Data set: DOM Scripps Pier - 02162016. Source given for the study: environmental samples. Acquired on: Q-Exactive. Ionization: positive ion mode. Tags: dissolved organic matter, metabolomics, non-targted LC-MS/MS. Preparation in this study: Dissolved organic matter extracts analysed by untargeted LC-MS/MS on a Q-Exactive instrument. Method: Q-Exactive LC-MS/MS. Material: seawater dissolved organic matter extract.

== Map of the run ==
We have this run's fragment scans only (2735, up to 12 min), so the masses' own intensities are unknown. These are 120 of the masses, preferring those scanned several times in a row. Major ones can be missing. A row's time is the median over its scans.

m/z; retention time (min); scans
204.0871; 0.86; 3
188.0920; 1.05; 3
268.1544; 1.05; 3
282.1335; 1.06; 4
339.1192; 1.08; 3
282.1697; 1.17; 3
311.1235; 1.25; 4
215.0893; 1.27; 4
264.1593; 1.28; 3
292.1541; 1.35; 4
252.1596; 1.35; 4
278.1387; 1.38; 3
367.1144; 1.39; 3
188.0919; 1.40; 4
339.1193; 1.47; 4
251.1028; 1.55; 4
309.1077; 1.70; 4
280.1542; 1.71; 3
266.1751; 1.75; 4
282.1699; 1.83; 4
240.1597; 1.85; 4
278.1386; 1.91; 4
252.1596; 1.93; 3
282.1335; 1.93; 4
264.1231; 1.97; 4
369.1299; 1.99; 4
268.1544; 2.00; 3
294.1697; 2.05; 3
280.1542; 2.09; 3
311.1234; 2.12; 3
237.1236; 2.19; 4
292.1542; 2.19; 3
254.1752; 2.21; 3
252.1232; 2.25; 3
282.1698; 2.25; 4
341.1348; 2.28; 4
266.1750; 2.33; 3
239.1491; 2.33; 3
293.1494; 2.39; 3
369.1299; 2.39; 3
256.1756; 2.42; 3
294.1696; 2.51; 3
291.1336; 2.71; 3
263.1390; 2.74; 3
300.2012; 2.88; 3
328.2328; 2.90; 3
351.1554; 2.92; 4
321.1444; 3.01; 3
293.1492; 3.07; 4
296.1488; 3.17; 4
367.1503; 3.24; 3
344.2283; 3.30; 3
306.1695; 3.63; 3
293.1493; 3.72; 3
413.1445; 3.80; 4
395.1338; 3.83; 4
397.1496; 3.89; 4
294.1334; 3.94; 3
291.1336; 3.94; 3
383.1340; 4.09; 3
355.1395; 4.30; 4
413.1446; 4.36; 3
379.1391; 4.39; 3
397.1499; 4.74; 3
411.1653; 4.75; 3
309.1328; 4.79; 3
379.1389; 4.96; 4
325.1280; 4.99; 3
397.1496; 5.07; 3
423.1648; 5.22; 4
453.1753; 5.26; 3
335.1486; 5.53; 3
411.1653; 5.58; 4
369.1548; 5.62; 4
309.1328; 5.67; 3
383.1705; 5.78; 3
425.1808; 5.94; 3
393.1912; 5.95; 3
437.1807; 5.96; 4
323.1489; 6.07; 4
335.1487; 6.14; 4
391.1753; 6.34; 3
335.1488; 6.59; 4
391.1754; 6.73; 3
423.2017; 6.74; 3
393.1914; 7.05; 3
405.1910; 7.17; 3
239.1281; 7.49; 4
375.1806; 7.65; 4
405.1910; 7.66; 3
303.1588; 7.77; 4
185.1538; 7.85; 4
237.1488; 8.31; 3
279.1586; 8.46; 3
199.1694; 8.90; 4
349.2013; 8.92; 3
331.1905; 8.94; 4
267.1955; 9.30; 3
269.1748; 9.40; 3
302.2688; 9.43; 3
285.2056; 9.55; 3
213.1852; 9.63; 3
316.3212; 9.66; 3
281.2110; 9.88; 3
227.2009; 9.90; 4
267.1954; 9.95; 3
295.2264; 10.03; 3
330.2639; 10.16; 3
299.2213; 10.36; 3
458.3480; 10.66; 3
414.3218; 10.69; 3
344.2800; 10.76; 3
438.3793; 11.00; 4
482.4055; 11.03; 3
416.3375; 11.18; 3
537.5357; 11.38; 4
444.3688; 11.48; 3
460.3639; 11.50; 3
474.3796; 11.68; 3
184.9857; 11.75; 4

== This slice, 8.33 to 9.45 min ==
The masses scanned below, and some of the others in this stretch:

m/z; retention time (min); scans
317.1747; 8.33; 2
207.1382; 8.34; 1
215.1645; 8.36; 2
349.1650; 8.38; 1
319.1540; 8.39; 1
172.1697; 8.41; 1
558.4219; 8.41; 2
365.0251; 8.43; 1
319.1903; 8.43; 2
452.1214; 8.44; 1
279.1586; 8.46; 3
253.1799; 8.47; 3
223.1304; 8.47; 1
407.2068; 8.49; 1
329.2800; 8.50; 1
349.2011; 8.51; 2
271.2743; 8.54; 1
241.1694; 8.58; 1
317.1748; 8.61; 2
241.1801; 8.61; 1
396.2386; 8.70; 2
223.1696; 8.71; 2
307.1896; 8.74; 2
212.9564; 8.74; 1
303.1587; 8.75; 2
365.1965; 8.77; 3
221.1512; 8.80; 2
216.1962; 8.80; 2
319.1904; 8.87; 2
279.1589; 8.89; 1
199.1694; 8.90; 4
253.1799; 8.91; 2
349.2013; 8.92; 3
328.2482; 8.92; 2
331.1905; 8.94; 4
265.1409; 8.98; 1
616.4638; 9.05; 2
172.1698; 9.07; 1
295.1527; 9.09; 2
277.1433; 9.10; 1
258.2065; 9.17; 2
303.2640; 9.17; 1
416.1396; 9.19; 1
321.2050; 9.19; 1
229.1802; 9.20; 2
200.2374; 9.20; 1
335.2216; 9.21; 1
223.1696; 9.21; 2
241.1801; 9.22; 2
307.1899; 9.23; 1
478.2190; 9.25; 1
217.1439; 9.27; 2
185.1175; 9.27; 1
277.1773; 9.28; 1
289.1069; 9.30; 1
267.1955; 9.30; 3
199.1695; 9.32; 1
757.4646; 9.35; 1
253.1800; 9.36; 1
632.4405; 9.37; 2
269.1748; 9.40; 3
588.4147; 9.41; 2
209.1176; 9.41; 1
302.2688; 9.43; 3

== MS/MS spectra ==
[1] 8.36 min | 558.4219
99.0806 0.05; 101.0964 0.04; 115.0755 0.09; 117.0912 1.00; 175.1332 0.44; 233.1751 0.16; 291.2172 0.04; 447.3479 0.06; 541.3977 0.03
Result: Tentatively PPG (9), CC(O)COC(C)COC(C)COC(C)COC(C)COC(C)COC(C)COC(C)COC(C)CO (C27H56O10, [M+NH4]+). Estimated probability 0.67. Likely class: Organooxygen compounds.
Ranked candidates for C27H56O10 [M+NH4]+: PPG (9), CC(O)COC(C)COC(C)COC(C)COC(C)COC(C)COC(C)COC(C)COC(C)CO (67%) | something else (33%)
Peak assignments: 233.1751 C12H25O4+ | 175.1332 C9H19O3+ | 117.0912 C6H13O2+ | 115.0755 C6H11O2+ | 99.0806 C6H11O+

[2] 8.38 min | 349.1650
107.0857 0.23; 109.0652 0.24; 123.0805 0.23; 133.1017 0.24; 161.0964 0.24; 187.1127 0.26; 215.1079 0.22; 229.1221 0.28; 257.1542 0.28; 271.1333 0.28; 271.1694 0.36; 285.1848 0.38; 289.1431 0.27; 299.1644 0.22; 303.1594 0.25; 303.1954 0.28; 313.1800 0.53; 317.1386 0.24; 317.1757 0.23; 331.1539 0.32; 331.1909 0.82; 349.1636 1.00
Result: The ion is C19H25O6+. Estimated probability 1.00.
Peak assignments: 349.1636 C19H25O6+ (precursor) | 331.1539 C19H23O5+ (H2O lost) | 317.1386 C18H21O5+ (CH4O lost) | 303.1594 C18H23O4+ (CH2O2 lost) | 289.1431 C17H21O4+ (C2H4O2 lost) | 271.1694 C18H23O2+ (CH2O4 lost) | 271.1333 C17H19O3+ (C2H6O3 lost) | 257.1542 C17H21O2+ (C2H4O4 lost) | 229.1221 C15H17O2+ | 215.1079 C14H15O2+ | 187.1127 C13H15O+ | 161.0964 C11H13O+ | 133.1017 C10H13+ | 123.0805 C8H11O+ | 109.0652 C7H9O+ | 107.0857 C8H11+

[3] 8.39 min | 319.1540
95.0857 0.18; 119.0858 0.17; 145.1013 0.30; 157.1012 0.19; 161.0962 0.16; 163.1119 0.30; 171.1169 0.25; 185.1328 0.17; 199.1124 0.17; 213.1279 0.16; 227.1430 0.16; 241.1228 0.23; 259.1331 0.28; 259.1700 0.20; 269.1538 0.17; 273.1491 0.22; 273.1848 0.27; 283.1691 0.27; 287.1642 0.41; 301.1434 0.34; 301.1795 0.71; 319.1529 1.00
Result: The ion is C18H23O5+. Estimated probability 0.98.
Peak assignments: 319.1529 C18H23O5+ (precursor) | 301.1434 C18H21O4+ (H2O lost) | 273.1491 C17H21O3+ (CH2O2 lost) | 259.1331 C16H19O3+ (C2H4O2 lost) | 241.1228 C16H17O2+ (C2H6O3 lost) | 227.1430 C16H19O+ (C2H4O4 lost) | 213.1279 C15H17O+ | 199.1124 C14H15O+ | 185.1328 C14H17+ | 171.1169 C13H15+ | 163.1119 C11H15O+ | 161.0962 C11H13O+ | 157.1012 C12H13+ | 145.1013 C11H13+ | 119.0858 C9H11+ | 95.0857 C7H11+

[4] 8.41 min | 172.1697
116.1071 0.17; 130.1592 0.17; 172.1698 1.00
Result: Likely formula C10H21NO ([M+H]+, ion C10H22NO+). Estimated probability 0.99. Likely class: Carboxylic acids and derivatives.
Ranked candidates for C10H21NO [M+H]+: N,N-Dibutylacetamide, CCCCN(CCCC)C(C)=O (39%) | something else (61%)
Peak assignments: 172.1698 C10H22NO+ (precursor) | 130.1592 C8H20N+ (C2H2O lost) | 116.1071 C6H14NO+ (C4H8 lost)

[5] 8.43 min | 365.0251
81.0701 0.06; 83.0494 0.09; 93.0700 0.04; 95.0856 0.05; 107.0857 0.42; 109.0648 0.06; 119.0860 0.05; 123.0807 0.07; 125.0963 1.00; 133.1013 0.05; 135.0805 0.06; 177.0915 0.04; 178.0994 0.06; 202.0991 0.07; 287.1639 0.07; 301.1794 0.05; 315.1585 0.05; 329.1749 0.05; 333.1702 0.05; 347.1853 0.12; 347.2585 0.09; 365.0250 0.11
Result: Small ions: 135.0805 C9H11O+, 125.0963 C8H13O+, 123.0807 C8H11O+, 119.0860 C9H11+, 109.0648 C7H9O+, 107.0857 C8H11+, 83.0494 C5H7O+, 81.0701 C6H9+.

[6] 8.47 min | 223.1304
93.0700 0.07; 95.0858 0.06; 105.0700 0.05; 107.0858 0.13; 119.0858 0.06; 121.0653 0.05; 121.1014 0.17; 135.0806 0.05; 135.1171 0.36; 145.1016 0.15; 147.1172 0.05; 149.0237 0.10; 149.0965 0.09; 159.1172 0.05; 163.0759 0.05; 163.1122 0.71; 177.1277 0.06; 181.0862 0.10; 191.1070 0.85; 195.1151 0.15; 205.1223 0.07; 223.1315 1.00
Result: Likely formula C11H20O3 ([M+Na]+, ion C11H20NaO3+). This ion alone may not settle the call. Estimated probability 0.92.
Peak assignments: 223.1315 C11H20NaO3+ (precursor) | 163.1122 C11H15O+ | 149.0965 C10H13O+ | 147.1172 C11H15+ | 145.1016 C11H13+ | 135.1171 C10H15+ | 135.0806 C9H11O+ | 121.1014 C9H13+ | 121.0653 C8H9O+ | 119.0858 C9H11+ | 107.0858 C8H11+ | 105.0700 C8H9+ | 95.0858 C7H11+ | 93.0700 C7H9+

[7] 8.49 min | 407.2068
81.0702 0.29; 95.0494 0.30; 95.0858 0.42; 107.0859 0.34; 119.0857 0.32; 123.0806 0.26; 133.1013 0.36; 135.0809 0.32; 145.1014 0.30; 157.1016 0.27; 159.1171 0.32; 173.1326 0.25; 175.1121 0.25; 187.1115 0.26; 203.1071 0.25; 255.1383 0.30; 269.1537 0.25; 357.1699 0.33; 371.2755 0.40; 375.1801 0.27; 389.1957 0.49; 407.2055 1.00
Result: Likely formula C22H30O7 ([M+H]+, ion C22H31O7+). Estimated probability 0.83.
Peak assignments: 407.2055 C22H31O7+ (precursor) | 389.1957 C22H29O6+ (H2O lost) | 375.1801 C21H27O6+ (CH4O lost) | 357.1699 C21H25O5+ | 269.1537 C18H21O2+ | 255.1383 C17H19O2+ | 203.1071 C13H15O2+ | 187.1115 C13H15O+ | 175.1121 C12H15O+ | 173.1326 C13H17+ | 159.1171 C12H15+ | 157.1016 C12H13+ | 145.1014 C11H13+ | 135.0809 C9H11O+ | 133.1013 C10H13+ | 123.0806 C8H11O+ | 119.0857 C9H11+ | 107.0859 C8H11+ | 95.0858 C7H11+ | 95.0494 C6H7O+ | 81.0702 C6H9+

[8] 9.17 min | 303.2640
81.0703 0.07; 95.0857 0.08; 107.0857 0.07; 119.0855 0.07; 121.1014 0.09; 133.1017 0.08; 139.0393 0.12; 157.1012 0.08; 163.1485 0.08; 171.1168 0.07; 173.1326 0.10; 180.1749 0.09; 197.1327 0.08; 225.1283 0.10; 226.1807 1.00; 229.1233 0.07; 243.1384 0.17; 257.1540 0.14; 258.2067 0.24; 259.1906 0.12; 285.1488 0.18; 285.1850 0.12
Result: Tentative composition C16H35N2O3+. Estimated probability 0.60.
Peak assignments: 258.2067 C14H28NO3+ (C2H7N lost) | 226.1807 C13H24NO2+ | 163.1485 C12H19+ | 157.1012 C12H13+ | 133.1017 C10H13+ | 121.1014 C9H13+ | 119.0855 C9H11+ | 107.0857 C8H11+ | 95.0857 C7H11+ | 81.0703 C6H9+

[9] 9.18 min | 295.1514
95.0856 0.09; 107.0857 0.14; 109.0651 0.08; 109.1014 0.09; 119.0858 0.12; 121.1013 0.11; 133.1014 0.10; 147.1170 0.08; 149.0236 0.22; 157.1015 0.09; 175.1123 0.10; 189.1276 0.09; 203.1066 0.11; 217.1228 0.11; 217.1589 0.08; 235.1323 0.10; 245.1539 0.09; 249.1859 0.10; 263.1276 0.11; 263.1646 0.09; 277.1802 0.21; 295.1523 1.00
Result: Likely formula C14H24O5 ([M+Na]+, ion C14H24NaO5+). This ion alone may not settle the call. Estimated probability 0.91.
Peak assignments: 295.1523 C14H24NaO5+ (precursor) | 235.1323 C14H19O3+ | 217.1228 C14H17O2+ | 203.1066 C13H15O2+ | 189.1276 C13H17O+ | 175.1123 C12H15O+ | 157.1015 C12H13+ | 147.1170 C11H15+ | 133.1014 C10H13+ | 121.1013 C9H13+ | 119.0858 C9H11+ | 109.1014 C8H13+ | 109.0651 C7H9O+ | 107.0857 C8H11+ | 95.0856 C7H11+

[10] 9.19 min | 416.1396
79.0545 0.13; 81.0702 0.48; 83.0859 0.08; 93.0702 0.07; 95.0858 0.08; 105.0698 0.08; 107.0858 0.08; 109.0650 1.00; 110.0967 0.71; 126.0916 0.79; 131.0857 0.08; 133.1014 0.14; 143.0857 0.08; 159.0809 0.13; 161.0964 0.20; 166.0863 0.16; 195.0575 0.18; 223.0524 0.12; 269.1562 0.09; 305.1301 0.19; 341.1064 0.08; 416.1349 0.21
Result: Small ions: 143.0857 C11H11+, 133.1014 C10H13+, 131.0857 C10H11+, 126.0916 C7H12NO+, 110.0967 C7H12N+, 109.0650 C7H9O+, 107.0858 C8H11+, 105.0698 C8H9+, 95.0858 C7H11+, 93.0702 C7H9+, 83.0859 C6H11+, 81.0702 C6H9+, 79.0545 C6H7+.

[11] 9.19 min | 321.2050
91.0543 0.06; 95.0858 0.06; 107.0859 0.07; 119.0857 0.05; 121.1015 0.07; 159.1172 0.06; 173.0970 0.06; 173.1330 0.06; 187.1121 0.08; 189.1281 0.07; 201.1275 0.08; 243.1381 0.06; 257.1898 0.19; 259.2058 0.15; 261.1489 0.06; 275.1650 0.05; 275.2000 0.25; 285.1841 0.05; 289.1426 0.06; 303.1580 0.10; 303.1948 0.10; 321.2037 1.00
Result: Precursor loses H2O to 303.1948, 2 H2O to 285.1841, CH2O2 to 275.2000, CH2O2 + H2O to 257.1898. Ranked ion formulas (unconfirmed): C19H29O4+, score 0.85. Top candidate: [M+H]+ of C19H28O4. If C19H29O4+: fragment formulas: 303.1948 C19H27O3+, 275.2000 C18H27O2+, 275.1650 C17H23O3+, 261.1489 C16H21O3+, 259.2058 C18H27O+, 257.1898 C18H25O+, 243.1381 C16H19O2+, 201.1275 C14H17O+, 189.1281 C13H17O+, 187.1121 C13H15O+, 173.1330 C13H17+, 173.0970 C12H13O+, 159.1172 C12H15+, 121.1015 C9H13+, 119.0857 C9H11+, 107.0859 C8H11+, 95.0858 C7H11+, 91.0543 C7H7+. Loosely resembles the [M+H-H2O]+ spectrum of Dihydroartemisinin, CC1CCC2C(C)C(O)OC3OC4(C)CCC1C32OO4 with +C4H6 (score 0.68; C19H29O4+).

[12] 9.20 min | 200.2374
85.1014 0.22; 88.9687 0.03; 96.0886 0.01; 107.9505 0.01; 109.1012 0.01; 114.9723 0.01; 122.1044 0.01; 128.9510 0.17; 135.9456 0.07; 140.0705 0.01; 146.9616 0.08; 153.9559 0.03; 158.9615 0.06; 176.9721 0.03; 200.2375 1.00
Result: The ion is C13H30N+.

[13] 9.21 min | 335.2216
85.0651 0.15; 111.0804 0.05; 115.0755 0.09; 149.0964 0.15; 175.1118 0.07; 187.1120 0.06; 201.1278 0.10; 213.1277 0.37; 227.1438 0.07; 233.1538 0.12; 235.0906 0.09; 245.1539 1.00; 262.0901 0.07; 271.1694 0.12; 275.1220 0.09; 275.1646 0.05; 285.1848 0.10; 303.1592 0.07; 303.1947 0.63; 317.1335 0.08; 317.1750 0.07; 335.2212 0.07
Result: Likely formula C20H30O4 ([M+H]+, ion C20H31O4+). Estimated probability 0.84.
Peak assignments: 335.2212 C20H31O4+ (precursor) | 303.1947 C19H27O3+ (CH4O lost) | 285.1848 C19H25O2+ | 275.1646 C17H23O3+ (C3H8O lost) | 271.1694 C18H23O2+ | 245.1539 C16H21O2+ (C4H10O2 lost) | 233.1538 C15H21O2+ | 201.1278 C14H17O+ | 187.1120 C13H15O+ | 175.1118 C12H15O+ | 149.0964 C10H13O+ | 115.0755 C6H11O2+ | 111.0804 C7H11O+ | 85.0651 C5H9O+

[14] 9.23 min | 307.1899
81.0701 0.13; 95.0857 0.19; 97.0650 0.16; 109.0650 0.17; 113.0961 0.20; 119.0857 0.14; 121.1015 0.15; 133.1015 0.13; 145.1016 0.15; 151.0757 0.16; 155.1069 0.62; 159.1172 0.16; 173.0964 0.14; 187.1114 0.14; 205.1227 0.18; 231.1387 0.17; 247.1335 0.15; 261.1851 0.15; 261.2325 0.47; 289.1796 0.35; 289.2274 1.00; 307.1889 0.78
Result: Precursor loses H2O to 289.1796, CH2O2 to 261.1851. Small ions: 159.1172 C12H15+, 155.1069 C9H15O2+, 145.1016 C11H13+, 133.1015 C10H13+, 121.1015 C9H13+, 119.0857 C9H11+, 113.0961 C7H13O+, 109.0650 C7H9O+, 97.0650 C6H9O+, 95.0857 C7H11+, 81.0701 C6H9+.

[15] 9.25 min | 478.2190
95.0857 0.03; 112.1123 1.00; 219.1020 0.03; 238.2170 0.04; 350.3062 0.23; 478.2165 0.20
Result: Small ions: 112.1123 C7H14N+. Ranked ion formulas (unconfirmed): C23H32N3O8+, score 0.09.

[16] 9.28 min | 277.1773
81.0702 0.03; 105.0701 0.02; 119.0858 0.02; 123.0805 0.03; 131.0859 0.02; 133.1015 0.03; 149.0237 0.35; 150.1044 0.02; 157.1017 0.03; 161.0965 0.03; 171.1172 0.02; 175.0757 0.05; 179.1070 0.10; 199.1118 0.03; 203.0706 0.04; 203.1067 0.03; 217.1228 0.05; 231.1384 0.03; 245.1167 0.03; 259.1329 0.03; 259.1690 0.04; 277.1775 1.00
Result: Tentative composition C15H26NaO3+.

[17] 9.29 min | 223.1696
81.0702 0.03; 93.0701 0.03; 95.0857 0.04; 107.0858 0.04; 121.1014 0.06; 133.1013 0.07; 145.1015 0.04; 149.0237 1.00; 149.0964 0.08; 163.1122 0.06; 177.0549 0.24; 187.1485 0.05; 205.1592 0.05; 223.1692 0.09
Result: The ion is C14H23O2+. Some main peaks are unassigned, so the spectrum may be mixed.

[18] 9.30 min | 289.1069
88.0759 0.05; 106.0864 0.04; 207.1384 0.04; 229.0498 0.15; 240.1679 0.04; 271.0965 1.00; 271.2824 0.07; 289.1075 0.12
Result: Precursor loses H2O to 271.0965. Ranked ion formulas (unconfirmed): C16H17O5+, score 0.95. Top candidate: [M+H]+ of C16H16O5. If C16H17O5+: assigned ions: 271.0965 C16H15O4+, 229.0498 C13H9O4+.

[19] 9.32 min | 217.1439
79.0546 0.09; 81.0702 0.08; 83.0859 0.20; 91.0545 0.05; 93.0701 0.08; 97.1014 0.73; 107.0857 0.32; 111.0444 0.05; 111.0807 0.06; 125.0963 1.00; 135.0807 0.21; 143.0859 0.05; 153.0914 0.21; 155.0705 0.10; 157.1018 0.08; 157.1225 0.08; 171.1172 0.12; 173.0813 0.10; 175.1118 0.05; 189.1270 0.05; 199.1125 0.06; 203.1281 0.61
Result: Tentatively Dimethyl azelate, COC(=O)CCCCCCCC(=O)OC (C11H20O4, [M+H]+). Estimated probability 0.70. Likely class: Fatty Acyls.
Ranked candidates for C11H20O4 [M+H]+: Dimethyl azelate, COC(=O)CCCCCCCC(=O)OC (70%) | 10-Methoxy-10-oxodecanoic acid, COC(=O)CCCCCCCCC(=O)O (4%) | something else (26%)
Peak assignments: 203.1281 C10H19O4+ (CH2 lost) | 173.0813 C8H13O4+ (C3H8 lost) | 157.1225 C9H17O2+ (C2H4O2 lost) | 155.0705 C8H11O3+ | 153.0914 C9H13O2+ | 135.0807 C9H11O+ | 125.0963 C8H13O+ (C3H8O3 lost) | 111.0807 C7H11O+ | 111.0444 C6H7O2+ | 107.0857 C8H11+ | 97.1014 C7H13+ | 93.0701 C7H9+ | 91.0545 C7H7+ | 83.0859 C6H11+ | 81.0702 C6H9+ | 79.0546 C6H7+

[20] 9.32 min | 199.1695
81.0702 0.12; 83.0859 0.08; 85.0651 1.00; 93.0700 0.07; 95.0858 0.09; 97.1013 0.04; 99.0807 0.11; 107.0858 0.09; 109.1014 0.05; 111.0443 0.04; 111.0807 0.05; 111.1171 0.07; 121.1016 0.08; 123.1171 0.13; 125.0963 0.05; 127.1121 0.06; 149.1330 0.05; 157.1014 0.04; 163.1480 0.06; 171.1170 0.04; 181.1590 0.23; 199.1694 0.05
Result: The ion is C12H23O2+. Estimated probability 1.00.
Peak assignments: 199.1694 C12H23O2+ (precursor) | 181.1590 C12H21O+ (H2O lost) | 163.1480 C12H19+ (2 H2O lost) | 149.1330 C11H17+ | 127.1121 C8H15O+ (C4H8O lost) | 125.0963 C8H13O+ (C4H10O lost) | 123.1171 C9H15+ (C3H8O2 lost) | 121.1016 C9H13+ | 111.1171 C8H15+ (C4H8O2 lost) | 111.0807 C7H11O+ (C5H12O lost) | 109.1014 C8H13+ (C4H10O2 lost) | 107.0858 C8H11+ | 99.0807 C6H11O+ | 97.1013 C7H13+ | 95.0858 C7H11+ | 93.0700 C7H9+ | 85.0651 C5H9O+ | 83.0859 C6H11+ | 81.0702 C6H9+

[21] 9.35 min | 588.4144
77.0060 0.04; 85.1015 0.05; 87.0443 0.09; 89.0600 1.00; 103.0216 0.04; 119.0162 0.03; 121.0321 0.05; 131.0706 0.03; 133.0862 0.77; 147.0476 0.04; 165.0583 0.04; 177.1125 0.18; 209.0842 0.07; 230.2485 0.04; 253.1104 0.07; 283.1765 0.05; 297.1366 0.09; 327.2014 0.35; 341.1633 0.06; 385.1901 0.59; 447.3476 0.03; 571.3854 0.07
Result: Tentative composition C28H62NO9S+. Estimated probability 0.64.
Peak assignments: 327.2014 C14H31O8+ | 297.1366 C12H25O6S+ | 283.1765 C12H27O7+ | 253.1104 C10H21O5S+ | 209.0842 C8H17O4S+ | 177.1125 C8H17O4+ | 165.0583 C6H13O3S+ | 133.0862 C6H13O3+ | 121.0321 C4H9O2S+ | 89.0600 C4H9O2+ | 87.0443 C4H7O2+ | 85.1015 C6H13+ | 77.0060 C2H5OS+

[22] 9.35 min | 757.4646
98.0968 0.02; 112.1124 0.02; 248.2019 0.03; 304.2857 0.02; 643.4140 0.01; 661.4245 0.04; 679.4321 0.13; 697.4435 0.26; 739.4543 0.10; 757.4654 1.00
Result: Likely formula C42H64N2O10 ([M+H]+, ion C42H65N2O10+). Estimated probability 0.74.
Ranked candidates for C42H64N2O10 [M+H]+: CNCCNCC1(O)C2OC(=O)C=C2C2C(CC3(O)C2(C)CCC2C3(O)CC3CC(C(C)C4CCCC4)CCC4C(O)CCC2(C=O)C34OC(C)=O)C1O (in silico) (5%) | CNCCNCC1(O)C2OC(=O)C=C2C2C(CC3(OC(C)=O)C2(C)CCC2C3(O)CC3CC(C(C)C4CCCC4)CCC4C(O)CCC2(C=O)C34O)C1O (in silico) (3%) | CNCCNCC1(O)C2OC(=O)C=C2C2C(CC3(O)C2(C)CCC2C3(O)CC3CC(C(C)C4CCCC4)CCC4C(OC(C)=O)CCC2(C=O)C34O)C1O (in silico) (3%) | something else (89%)
Peak assignments: 757.4654 C42H65N2O10+ (precursor) | 739.4543 C42H63N2O9+ (H2O lost) | 697.4435 C40H61N2O8+ (C2H4O2 lost) | 679.4321 C40H59N2O7+ (C2H6O3 lost) | 661.4245 C40H57N2O6+ | 643.4140 C40H55N2O5+ | 304.2857 C17H38NO3+ | 248.2019 C16H26NO+ | 112.1124 C7H14N+ | 98.0968 C6H12N+

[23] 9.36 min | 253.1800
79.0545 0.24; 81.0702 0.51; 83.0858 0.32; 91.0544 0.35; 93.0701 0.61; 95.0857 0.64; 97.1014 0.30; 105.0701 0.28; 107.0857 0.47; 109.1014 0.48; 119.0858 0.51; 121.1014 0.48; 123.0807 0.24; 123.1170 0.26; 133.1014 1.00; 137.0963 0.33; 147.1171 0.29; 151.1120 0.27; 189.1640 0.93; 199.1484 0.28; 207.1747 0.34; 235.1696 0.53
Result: The ion is C15H25O3+. Estimated probability 1.00.
Peak assignments: 235.1696 C15H23O2+ (H2O lost) | 207.1747 C14H23O+ (CH2O2 lost) | 199.1484 C15H19+ (3 H2O lost) | 189.1640 C14H21+ (CH2O2 + H2O lost) | 151.1120 C10H15O+ | 147.1171 C11H15+ | 137.0963 C9H13O+ | 133.1014 C10H13+ | 123.1170 C9H15+ | 123.0807 C8H11O+ | 121.1014 C9H13+ | 119.0858 C9H11+ | 109.1014 C8H13+ | 107.0857 C8H11+ | 105.0701 C8H9+ | 97.1014 C7H13+ | 95.0857 C7H11+ | 93.0701 C7H9+ | 91.0544 C7H7+ | 83.0858 C6H11+ | 81.0702 C6H9+ | 79.0545 C6H7+

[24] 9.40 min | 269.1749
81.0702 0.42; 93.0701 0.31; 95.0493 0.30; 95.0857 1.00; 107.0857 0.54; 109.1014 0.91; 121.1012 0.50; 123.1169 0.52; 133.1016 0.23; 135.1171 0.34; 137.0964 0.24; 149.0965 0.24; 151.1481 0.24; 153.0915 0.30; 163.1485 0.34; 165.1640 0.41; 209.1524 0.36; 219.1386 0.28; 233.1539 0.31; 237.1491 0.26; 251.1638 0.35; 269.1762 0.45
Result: The ion is C15H25O4+. Estimated probability 1.00.
Peak assignments: 269.1762 C15H25O4+ (precursor) | 251.1638 C15H23O3+ (H2O lost) | 237.1491 C14H21O3+ (CH4O lost) | 233.1539 C15H21O2+ (2 H2O lost) | 219.1386 C14H19O2+ | 165.1640 C12H21+ | 163.1485 C12H19+ | 153.0915 C9H13O2+ | 151.1481 C11H19+ | 149.0965 C10H13O+ | 137.0964 C9H13O+ | 135.1171 C10H15+ | 133.1016 C10H13+ | 123.1169 C9H15+ | 121.1012 C9H13+ | 109.1014 C8H13+ | 107.0857 C8H11+ | 95.0857 C7H11+ | 95.0493 C6H7O+ | 93.0701 C7H9+ | 81.0702 C6H9+

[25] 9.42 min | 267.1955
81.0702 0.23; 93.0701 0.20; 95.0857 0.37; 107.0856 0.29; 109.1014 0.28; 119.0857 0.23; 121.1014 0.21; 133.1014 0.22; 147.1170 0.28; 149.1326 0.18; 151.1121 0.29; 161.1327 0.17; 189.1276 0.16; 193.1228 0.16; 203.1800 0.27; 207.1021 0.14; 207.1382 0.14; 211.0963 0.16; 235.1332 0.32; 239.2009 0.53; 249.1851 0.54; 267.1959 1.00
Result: The ion is C16H27O3+. Estimated probability 1.00.
Peak assignments: 267.1959 C16H27O3+ (precursor) | 249.1851 C16H25O2+ (H2O lost) | 239.2009 C15H27O2+ (CO lost) | 207.1382 C13H19O2+ (C3H8O lost) | 203.1800 C15H23+ (CH2O2 + H2O lost) | 193.1228 C12H17O2+ (C4H10O lost) | 189.1276 C13H17O+ | 161.1327 C12H17+ | 151.1121 C10H15O+ | 149.1326 C11H17+ | 147.1170 C11H15+ | 133.1014 C10H13+ | 121.1014 C9H13+ | 119.0857 C9H11+ | 109.1014 C8H13+ | 107.0856 C8H11+ | 95.0857 C7H11+ | 93.0701 C7H9+ | 81.0702 C6H9+

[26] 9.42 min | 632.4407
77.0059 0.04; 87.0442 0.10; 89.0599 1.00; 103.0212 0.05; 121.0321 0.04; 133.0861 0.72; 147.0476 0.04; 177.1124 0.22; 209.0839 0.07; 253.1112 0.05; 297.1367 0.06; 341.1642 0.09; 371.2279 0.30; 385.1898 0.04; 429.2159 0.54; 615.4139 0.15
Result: Precursor loses NH3 to 615.4139. Small ions: 133.0861 C6H13O3+, 89.0599 C4H9O2+, 87.0442 C4H7O2+.

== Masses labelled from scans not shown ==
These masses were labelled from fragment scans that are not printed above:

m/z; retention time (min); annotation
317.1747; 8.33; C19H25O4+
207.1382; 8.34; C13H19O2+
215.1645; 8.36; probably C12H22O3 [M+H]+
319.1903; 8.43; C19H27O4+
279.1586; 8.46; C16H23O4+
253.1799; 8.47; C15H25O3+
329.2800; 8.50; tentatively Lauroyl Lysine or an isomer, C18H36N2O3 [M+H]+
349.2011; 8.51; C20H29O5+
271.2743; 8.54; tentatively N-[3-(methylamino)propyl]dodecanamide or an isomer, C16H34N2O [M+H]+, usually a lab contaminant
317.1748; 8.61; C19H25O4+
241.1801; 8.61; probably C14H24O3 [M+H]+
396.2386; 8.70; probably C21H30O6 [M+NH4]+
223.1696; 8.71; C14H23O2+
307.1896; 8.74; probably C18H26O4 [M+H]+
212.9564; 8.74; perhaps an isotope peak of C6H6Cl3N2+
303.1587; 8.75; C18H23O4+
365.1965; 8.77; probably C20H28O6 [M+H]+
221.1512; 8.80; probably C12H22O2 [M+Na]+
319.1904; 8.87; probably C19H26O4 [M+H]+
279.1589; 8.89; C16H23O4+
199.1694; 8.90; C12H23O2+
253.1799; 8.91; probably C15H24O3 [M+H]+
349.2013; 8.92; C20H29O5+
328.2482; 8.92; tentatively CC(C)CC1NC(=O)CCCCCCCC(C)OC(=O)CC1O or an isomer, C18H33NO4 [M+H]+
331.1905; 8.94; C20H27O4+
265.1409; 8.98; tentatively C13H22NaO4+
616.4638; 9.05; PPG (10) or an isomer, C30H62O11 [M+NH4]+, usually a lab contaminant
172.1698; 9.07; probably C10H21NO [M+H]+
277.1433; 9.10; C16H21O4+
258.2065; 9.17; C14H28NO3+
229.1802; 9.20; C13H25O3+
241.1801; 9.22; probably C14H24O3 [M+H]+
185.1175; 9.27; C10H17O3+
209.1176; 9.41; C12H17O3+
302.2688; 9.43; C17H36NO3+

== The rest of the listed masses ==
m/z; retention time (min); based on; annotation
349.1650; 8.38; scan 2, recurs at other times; C19H25O6+ (perhaps background, or a peak's tail)
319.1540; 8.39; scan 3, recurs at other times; C18H23O5+ (perhaps background, or a peak's tail)
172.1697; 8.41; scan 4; probably C10H21NO [M+H]+
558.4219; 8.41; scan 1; tentatively PPG (9), C27H56O10 [M+NH4]+, usually a lab contaminant
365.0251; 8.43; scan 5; unassigned
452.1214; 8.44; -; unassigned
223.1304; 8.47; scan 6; probably C11H20O3 [M+Na]+
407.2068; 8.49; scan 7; probably C22H30O7 [M+H]+
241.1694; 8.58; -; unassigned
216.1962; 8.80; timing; probably [M+NH4]+ of the molecule that gives 221.1512 (C12H22O2)
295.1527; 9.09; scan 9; probably C14H24O5 [M+Na]+
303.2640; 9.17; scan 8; tentatively C16H35N2O3+
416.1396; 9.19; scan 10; unassigned
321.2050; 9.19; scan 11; unassigned
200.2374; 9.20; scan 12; probably C13H30N+
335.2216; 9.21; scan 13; probably C20H30O4 [M+H]+
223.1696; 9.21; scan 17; probably C14H23O2+ (the spectrum may be mixed)
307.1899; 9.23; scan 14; unassigned
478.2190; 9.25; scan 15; unassigned
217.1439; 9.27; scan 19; tentatively Dimethyl azelate, C11H20O4 [M+H]+
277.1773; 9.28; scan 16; tentatively C15H26NaO3+
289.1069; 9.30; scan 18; unassigned
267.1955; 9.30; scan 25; C16H27O3+
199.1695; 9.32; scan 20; C12H23O2+
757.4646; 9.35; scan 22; probably C42H64N2O10 [M+H]+
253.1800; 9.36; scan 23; C15H25O3+
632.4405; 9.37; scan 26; unassigned
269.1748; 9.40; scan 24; C15H25O4+
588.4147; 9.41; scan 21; tentatively C28H62NO9S+

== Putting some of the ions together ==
- At 8.80 min, 2 masses probably come from one molecule, C12H22O2: 221.1512 [M+Na]+ and 216.1962 [M+NH4]+.